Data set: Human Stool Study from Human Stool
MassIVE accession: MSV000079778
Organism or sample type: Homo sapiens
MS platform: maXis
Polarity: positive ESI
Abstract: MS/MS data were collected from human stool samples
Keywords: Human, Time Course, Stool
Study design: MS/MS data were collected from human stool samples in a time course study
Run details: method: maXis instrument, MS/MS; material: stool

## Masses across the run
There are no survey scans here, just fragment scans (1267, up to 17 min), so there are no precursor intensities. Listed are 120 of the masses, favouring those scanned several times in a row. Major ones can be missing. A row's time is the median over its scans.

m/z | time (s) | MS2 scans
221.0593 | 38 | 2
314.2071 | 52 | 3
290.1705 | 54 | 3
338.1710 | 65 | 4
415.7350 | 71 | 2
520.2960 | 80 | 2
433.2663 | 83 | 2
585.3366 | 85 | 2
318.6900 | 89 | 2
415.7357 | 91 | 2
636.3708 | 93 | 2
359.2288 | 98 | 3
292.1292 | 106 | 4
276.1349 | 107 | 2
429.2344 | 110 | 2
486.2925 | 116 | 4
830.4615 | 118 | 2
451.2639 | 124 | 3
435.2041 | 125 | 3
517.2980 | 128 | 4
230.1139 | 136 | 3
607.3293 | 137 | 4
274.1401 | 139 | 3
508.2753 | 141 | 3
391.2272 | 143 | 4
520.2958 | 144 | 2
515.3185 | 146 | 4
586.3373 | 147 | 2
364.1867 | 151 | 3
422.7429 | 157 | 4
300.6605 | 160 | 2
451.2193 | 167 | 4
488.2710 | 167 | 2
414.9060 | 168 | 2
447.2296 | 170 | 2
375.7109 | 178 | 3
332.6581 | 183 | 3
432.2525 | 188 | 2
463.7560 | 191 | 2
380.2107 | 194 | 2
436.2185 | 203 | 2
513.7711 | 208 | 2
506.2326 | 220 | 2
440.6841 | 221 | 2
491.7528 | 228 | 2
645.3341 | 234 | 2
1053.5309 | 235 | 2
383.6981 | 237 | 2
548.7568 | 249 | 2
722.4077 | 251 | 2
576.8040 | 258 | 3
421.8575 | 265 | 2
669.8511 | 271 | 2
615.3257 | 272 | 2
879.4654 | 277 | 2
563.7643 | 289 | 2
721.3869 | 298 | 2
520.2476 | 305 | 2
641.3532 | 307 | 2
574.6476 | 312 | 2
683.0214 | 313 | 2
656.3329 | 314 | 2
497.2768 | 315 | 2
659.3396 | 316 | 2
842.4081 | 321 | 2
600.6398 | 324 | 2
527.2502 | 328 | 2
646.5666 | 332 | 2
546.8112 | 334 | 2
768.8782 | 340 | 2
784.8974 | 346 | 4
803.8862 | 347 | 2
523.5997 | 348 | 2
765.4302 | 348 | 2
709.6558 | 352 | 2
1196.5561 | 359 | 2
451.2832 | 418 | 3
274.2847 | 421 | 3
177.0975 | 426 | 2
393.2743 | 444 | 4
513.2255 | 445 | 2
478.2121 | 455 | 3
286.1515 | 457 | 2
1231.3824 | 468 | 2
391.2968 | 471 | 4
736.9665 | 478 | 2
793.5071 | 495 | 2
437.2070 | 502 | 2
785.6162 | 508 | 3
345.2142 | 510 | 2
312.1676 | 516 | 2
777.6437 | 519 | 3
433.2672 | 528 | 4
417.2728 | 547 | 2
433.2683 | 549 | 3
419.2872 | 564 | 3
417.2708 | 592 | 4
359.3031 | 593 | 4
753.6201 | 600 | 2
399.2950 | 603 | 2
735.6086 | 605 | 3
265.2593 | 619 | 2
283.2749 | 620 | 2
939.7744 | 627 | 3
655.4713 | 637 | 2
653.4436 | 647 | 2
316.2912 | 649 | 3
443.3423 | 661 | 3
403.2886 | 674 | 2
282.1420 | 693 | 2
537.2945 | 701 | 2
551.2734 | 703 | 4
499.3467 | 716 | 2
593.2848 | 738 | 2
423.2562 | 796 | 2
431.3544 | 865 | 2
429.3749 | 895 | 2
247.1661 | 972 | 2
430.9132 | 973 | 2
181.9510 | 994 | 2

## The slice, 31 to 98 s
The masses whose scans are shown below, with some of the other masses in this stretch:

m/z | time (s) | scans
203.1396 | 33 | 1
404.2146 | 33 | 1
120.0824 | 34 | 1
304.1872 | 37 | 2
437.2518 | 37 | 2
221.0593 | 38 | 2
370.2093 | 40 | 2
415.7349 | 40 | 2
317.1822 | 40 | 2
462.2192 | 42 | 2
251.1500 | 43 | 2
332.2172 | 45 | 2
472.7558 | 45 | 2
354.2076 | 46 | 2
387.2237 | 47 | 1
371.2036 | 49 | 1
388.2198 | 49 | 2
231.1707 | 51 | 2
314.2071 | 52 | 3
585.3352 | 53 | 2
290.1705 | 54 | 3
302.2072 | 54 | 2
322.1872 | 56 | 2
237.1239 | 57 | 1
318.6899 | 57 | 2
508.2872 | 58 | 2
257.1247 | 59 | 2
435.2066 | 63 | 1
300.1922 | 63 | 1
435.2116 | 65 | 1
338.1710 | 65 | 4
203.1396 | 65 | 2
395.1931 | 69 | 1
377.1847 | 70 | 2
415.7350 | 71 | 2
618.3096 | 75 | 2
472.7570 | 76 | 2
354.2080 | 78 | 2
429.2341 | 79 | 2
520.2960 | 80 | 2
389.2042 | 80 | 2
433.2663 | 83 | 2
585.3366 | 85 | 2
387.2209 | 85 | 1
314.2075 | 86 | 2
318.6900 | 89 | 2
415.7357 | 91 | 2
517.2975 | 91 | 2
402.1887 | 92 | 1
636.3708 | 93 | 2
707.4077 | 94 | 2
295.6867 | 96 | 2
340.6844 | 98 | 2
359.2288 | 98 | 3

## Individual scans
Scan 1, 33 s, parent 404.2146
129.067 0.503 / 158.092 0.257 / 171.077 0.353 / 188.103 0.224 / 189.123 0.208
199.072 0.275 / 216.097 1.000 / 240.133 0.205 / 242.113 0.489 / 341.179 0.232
No confident match or formula.

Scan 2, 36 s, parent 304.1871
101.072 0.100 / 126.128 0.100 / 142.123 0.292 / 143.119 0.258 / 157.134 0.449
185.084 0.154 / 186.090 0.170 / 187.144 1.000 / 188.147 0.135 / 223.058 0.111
Fragments with one fitting formula: 126.128 C8H16N+, 101.072 C4H9N2O+. Candidate ion formulas, none certain: C13H26N3O5+ 0.17.

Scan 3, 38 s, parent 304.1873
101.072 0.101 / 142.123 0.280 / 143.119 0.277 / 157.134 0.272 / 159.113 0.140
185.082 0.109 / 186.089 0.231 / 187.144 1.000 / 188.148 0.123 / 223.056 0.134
Fragments with one fitting formula: 101.072 C4H9N2O+. Candidate ion formulas, none certain: C13H26N3O5+ 0.13.

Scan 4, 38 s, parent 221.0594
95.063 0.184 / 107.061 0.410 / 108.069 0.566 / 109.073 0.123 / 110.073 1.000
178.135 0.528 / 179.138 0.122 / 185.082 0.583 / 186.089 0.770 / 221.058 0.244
Best ion formula, uncertain: C10H10ClN4+. This scan alone may not settle the call. Estimated probability 0.72.
Possible structures for C10H9ClN4 [M+H]+ (probability):
  0.07 4-N-(6-chloropyridazin-3-yl)benzene-1,4-diamine, Nc1ccc(Nc2ccc(Cl)nn2)cc1
  0.03 Nc1ccc(Nc2nccc(Cl)n2)cc1 (in silico)
  0.90 none of these
Annotated peaks:
  m/z 107.061 C6H7N2+
  m/z 110.073 C5H8N3+
  m/z 185.082 C10H9N4+ (loss of HCl)
  m/z 221.058 C10H10ClN4+ precursor

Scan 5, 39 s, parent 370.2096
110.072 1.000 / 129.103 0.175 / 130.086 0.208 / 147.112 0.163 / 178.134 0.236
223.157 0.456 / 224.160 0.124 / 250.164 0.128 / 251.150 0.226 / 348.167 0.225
C16H28N5O5+; most likely C16H27N5O5 as [M+H]+. No structure assigned. Estimated probability 0.82.
Annotated peaks:
  m/z 110.072 C5H8N3+
  m/z 130.086 C6H12NO2+
  m/z 147.112 C6H15N2O2+
  m/z 178.134 C10H16N3+
  m/z 251.150 C12H19N4O2+

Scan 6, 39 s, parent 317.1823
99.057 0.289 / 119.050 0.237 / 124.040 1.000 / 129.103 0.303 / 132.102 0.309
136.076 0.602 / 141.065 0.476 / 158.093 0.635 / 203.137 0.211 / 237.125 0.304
Fragments with one fitting formula: 99.057 C4H7N2O+.

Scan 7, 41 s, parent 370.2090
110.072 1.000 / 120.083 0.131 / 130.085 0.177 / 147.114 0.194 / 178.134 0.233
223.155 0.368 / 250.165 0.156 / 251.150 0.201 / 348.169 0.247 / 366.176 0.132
C16H28N5O5+; most likely C16H27N5O5 as [M+H]+. No structure assigned. This scan alone may not settle the call. Estimated probability 0.83.
Annotated peaks:
  m/z 110.072 C5H8N3+
  m/z 130.085 C6H12NO2+
  m/z 147.114 C6H15N2O2+
  m/z 178.134 C10H16N3+
  m/z 251.150 C12H19N4O2+

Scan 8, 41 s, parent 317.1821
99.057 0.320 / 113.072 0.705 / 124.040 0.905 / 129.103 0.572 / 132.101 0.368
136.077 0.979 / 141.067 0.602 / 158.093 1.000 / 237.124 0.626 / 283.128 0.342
Fragments with one fitting formula: 113.072 C5H9N2O+, 99.057 C4H7N2O+.

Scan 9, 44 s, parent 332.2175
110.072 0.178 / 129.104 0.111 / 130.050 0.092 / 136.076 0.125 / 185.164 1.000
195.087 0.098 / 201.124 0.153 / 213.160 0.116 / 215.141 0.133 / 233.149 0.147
Best ion formula, uncertain: C15H30N3O5+. Estimated probability 0.83.
Annotated peaks:
  m/z 110.072 C5H8N3+
  m/z 130.050 C5H8NO3+
  m/z 136.076 C8H10NO+
  m/z 185.164 C10H21N2O+
  m/z 201.124 C9H17N2O3+
  m/z 213.160 C11H21N2O2+
  m/z 215.141 C10H19N2O3+
  m/z 233.149 C10H21N2O4+ (loss of C5H9NO)

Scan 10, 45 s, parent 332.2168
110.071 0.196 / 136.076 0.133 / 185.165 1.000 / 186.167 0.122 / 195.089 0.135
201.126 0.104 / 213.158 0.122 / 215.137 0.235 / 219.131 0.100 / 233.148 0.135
Best ion formula, uncertain: C15H30N3O5+. Estimated probability 0.59.
Annotated peaks:
  m/z 110.071 C5H8N3+
  m/z 136.076 C8H10NO+
  m/z 185.165 C10H21N2O+
  m/z 213.158 C11H21N2O2+
  m/z 215.137 C10H19N2O3+
  m/z 233.148 C10H21N2O4+ (loss of C5H9NO)

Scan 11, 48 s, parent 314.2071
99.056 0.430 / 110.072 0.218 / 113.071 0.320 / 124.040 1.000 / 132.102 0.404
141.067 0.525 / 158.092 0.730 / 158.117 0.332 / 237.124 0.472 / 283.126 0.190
Best ion formula, uncertain: C15H28N3O4+. Another ion of the same compound would help confirm this. Estimated probability 0.73.
Annotated peaks:
  m/z 99.056 C4H7N2O+
  m/z 110.072 C5H8N3+
  m/z 113.071 C5H9N2O+
  m/z 124.040 C6H6NO2+
  m/z 132.102 C6H14NO2+
  m/z 141.067 C6H9N2O2+
  m/z 158.092 C6H12N3O2+
  m/z 158.117 C8H16NO2+
  m/z 237.124 C12H17N2O3+

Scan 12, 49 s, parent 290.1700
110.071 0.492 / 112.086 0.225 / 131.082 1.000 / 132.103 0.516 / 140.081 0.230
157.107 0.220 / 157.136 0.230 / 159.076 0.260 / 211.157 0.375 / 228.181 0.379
Candidate ion formulas, none certain: C12H24N3O5+ 0.12.

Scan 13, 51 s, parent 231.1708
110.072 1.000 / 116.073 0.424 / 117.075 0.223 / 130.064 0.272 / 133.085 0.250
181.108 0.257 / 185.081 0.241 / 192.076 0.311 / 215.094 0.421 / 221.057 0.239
Best ion formula, uncertain: C11H23N2O3+. This scan alone may not settle the call. Some main peaks are unassigned, so the spectrum may be mixed.

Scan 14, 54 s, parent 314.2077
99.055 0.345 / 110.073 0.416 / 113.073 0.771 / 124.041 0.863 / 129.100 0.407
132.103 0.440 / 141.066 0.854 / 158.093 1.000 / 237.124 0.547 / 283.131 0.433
Fragments with one fitting formula: 113.073 C5H9N2O+.

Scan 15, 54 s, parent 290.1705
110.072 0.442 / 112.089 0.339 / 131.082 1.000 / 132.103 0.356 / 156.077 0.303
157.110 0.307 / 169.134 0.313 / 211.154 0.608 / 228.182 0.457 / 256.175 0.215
Candidate ion formulas, none certain: C12H24N3O5+ 0.19.

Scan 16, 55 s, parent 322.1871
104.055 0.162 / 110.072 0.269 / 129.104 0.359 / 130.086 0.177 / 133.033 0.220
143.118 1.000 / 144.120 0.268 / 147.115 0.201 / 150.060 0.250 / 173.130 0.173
Unknown.

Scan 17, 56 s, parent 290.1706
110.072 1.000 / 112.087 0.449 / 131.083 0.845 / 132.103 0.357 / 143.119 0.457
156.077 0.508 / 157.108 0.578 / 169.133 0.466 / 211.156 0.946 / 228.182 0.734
Candidate ion formulas, none certain: C12H24N3O5+ 0.14.

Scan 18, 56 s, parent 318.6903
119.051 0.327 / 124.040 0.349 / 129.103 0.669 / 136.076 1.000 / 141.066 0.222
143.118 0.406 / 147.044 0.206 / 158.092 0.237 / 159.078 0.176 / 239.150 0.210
No confident match or formula.

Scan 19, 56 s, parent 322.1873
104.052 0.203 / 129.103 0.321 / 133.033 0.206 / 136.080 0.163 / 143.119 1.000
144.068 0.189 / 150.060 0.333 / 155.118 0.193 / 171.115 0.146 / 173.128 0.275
No confident match or formula.

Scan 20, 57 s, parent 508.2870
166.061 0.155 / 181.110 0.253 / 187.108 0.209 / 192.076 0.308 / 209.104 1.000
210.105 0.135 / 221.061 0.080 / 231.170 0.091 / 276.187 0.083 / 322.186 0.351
C23H38N7O6+; most likely C23H37N7O6 as [M+H]+. No structure assigned. Estimated probability 0.78. Likely class: Polypeptides.
Annotated peaks:
  m/z 166.061 C7H8N3O2+
  m/z 181.110 C8H13N4O+
  m/z 187.108 C8H15N2O3+
  m/z 192.076 C9H10N3O2+
  m/z 231.170 C11H23N2O3+

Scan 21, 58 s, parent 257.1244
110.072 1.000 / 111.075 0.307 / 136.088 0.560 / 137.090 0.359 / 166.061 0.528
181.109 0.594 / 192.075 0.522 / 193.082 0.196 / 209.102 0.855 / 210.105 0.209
Losses from the precursor: C3H9NO2 to 166.061. Candidate ion formulas, none certain: C10H17N4O4+ 0.18.

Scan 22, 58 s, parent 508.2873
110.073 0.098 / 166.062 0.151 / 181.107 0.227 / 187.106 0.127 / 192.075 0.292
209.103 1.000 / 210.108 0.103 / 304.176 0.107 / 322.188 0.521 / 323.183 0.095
C23H38N7O6+; most likely C23H37N7O6 as [M+H]+. No structure assigned. Estimated probability 0.78. Likely class: Polypeptides.
Annotated peaks:
  m/z 166.062 C7H8N3O2+

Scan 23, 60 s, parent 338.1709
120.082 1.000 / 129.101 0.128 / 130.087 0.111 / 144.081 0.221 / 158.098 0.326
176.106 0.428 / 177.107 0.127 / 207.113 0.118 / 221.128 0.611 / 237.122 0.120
[M+H]+ of C16H23N3O5; a weak lead is Thr-Phe-Ala, CC(NC(=O)C(Cc1ccccc1)NC(=O)C(N)C(C)O)C(=O)O or something close to it. Estimated probability 0.51.
Annotated peaks:
  m/z 130.087 C6H12NO2+
  m/z 144.081 C10H10N+
  m/z 158.098 C11H12N+
  m/z 176.106 C11H14NO+
  m/z 207.113 C11H15N2O2+
  m/z 221.128 C12H17N2O2+
  m/z 237.122 C12H17N2O3+

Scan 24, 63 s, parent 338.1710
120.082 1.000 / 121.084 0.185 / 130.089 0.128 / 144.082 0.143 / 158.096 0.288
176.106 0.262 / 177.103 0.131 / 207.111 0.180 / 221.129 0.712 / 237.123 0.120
[M+H]+ of C16H23N3O5; a weak lead is Thr-Phe-Ala, CC(NC(=O)C(Cc1ccccc1)NC(=O)C(N)C(C)O)C(=O)O or something close to it. Estimated probability 0.50.
Annotated peaks:
  m/z 144.082 C10H10N+
  m/z 158.096 C11H12N+
  m/z 176.106 C11H14NO+
  m/z 177.103 C10H13N2O+
  m/z 207.111 C11H15N2O2+
  m/z 221.129 C12H17N2O2+
  m/z 237.123 C12H17N2O3+

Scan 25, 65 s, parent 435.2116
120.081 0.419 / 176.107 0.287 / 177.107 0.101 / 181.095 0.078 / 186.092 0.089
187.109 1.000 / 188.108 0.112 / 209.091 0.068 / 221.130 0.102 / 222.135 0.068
Candidate ion formulas, none certain: C22H31N2O7+ 0.19.

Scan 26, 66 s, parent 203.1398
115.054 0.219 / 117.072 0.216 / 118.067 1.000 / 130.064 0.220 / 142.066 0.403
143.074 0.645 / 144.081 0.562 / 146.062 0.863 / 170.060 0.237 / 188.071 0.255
[M+H]+ of C9H18N2O3; a weak lead is Ala-Leu, CC(C)CC(NC(=O)C(C)N)C(=O)O or something close to it. Some main peaks are unassigned, so the spectrum may be mixed.

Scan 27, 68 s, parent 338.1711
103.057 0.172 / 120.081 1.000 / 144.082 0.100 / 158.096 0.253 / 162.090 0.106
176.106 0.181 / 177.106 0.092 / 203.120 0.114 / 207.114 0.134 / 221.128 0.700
[M+H]+ of C16H23N3O5; a weak lead is Thr-Phe-Ala, CC(NC(=O)C(Cc1ccccc1)NC(=O)C(N)C(C)O)C(=O)O or something close to it. Estimated probability 0.51.
Annotated peaks:
  m/z 144.082 C10H10N+
  m/z 158.096 C11H12N+
  m/z 162.090 C10H12NO+
  m/z 176.106 C11H14NO+
  m/z 203.120 C12H15N2O+
  m/z 207.114 C11H15N2O2+
  m/z 221.128 C12H17N2O2+

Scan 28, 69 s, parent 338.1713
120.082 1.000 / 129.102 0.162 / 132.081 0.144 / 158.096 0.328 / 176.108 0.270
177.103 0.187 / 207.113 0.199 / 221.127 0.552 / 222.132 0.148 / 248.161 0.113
[M+H]+ of C16H23N3O5; a weak lead is Thr-Phe-Ala, CC(NC(=O)C(Cc1ccccc1)NC(=O)C(N)C(C)O)C(=O)O or something close to it. Estimated probability 0.51.
Annotated peaks:
  m/z 132.081 C9H10N+
  m/z 158.096 C11H12N+
  m/z 176.108 C11H14NO+
  m/z 177.103 C10H13N2O+
  m/z 207.113 C11H15N2O2+
  m/z 221.127 C12H17N2O2+

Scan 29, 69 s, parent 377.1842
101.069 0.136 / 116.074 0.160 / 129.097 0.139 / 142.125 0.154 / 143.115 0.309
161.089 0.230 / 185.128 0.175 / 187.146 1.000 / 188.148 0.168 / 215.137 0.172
Best ion formula, uncertain: C18H25N4O5+. Another ion of the same compound would help confirm this. Estimated probability 0.72.
Annotated peaks:
  m/z 185.128 C9H17N2O2+
  m/z 187.146 C9H19N2O2+
  m/z 215.137 C10H19N2O3+

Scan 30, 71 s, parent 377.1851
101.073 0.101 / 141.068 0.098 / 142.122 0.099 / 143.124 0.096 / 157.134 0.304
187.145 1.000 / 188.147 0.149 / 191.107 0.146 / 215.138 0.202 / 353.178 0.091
Fragments with one fitting formula: 101.073 C4H9N2O+.

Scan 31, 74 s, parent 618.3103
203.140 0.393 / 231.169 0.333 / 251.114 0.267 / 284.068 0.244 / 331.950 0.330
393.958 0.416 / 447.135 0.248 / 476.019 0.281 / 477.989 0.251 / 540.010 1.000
Unassigned.

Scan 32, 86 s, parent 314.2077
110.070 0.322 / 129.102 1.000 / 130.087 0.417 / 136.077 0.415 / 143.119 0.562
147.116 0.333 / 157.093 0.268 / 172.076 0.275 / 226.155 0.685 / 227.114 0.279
Candidate ion formulas, none certain: C15H28N3O4+ 0.18.

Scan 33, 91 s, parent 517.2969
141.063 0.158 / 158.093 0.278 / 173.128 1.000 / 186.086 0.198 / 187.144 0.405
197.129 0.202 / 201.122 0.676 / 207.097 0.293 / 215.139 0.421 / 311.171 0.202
Best ion formula, uncertain: C22H41N6O8+. Estimated probability 0.63.
Annotated peaks:
  m/z 158.093 C6H12N3O2+
  m/z 173.128 C8H17N2O2+
  m/z 186.086 C7H12N3O3+
  m/z 187.144 C9H19N2O2+
  m/z 197.129 C10H17N2O2+
  m/z 215.139 C10H19N2O3+

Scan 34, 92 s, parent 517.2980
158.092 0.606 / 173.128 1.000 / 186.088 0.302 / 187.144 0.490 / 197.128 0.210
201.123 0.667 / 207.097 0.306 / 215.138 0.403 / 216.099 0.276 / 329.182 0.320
Best ion formula, uncertain: C22H41N6O8+. Estimated probability 0.63.
Annotated peaks:
  m/z 158.092 C6H12N3O2+
  m/z 173.128 C8H17N2O2+
  m/z 186.088 C7H12N3O3+
  m/z 187.144 C9H19N2O2+
  m/z 197.128 C10H17N2O2+
  m/z 201.123 C9H17N2O3+
  m/z 215.138 C10H19N2O3+
  m/z 216.099 C8H14N3O4+

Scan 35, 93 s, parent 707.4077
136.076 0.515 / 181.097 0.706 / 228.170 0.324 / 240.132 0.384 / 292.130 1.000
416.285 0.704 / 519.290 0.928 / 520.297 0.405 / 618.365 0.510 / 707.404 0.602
Not annotated.

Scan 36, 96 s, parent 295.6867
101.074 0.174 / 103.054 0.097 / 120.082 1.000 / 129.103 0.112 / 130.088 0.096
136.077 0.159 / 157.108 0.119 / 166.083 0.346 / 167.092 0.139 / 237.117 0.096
Not annotated.

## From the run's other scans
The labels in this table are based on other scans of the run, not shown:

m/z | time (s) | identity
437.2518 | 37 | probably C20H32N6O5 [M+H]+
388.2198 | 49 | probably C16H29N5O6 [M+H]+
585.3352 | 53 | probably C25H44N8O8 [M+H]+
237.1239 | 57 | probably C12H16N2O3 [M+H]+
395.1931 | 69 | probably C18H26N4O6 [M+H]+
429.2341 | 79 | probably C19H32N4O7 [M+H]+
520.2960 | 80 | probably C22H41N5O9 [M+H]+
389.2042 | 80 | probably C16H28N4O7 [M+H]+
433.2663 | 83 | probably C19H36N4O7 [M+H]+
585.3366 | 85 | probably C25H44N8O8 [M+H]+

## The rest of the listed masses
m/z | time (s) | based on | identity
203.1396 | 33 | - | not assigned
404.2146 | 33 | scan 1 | not assigned
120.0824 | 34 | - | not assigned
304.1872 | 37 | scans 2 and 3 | not assigned
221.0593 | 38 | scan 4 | tentatively C10H10ClN4+
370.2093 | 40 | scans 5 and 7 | probably C16H27N5O5 [M+H]+
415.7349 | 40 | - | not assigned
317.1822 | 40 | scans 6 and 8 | not assigned
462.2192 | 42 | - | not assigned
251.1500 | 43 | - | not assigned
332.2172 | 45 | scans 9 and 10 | tentatively C15H30N3O5+
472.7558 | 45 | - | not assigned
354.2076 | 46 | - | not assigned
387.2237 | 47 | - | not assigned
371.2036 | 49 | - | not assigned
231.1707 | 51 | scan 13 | tentatively C11H23N2O3+ (the spectrum may be mixed)
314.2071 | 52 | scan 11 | tentatively C15H28N3O4+
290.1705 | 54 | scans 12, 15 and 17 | not assigned
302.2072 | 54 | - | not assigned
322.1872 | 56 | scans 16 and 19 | not assigned
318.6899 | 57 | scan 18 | not assigned
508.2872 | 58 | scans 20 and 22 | probably C23H37N7O6 [M+H]+
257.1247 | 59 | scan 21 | not assigned
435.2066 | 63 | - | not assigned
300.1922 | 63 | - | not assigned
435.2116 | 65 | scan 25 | not assigned
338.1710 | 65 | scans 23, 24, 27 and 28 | tentatively Thr-Phe-Ala or an isomer, C16H23N3O5 [M+H]+
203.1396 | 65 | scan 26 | tentatively Ala-Leu or an isomer, C9H18N2O3 [M+H]+ (the spectrum may be mixed)
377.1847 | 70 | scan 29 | tentatively C18H25N4O5+
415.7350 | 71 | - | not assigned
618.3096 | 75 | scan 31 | not assigned
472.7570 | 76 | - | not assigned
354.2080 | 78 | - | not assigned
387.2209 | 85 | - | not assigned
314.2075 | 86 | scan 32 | not assigned
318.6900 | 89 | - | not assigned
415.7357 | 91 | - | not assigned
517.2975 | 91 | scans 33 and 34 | tentatively C22H41N6O8+
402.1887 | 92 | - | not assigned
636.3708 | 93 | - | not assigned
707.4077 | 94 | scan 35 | not assigned
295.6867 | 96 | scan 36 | not assigned
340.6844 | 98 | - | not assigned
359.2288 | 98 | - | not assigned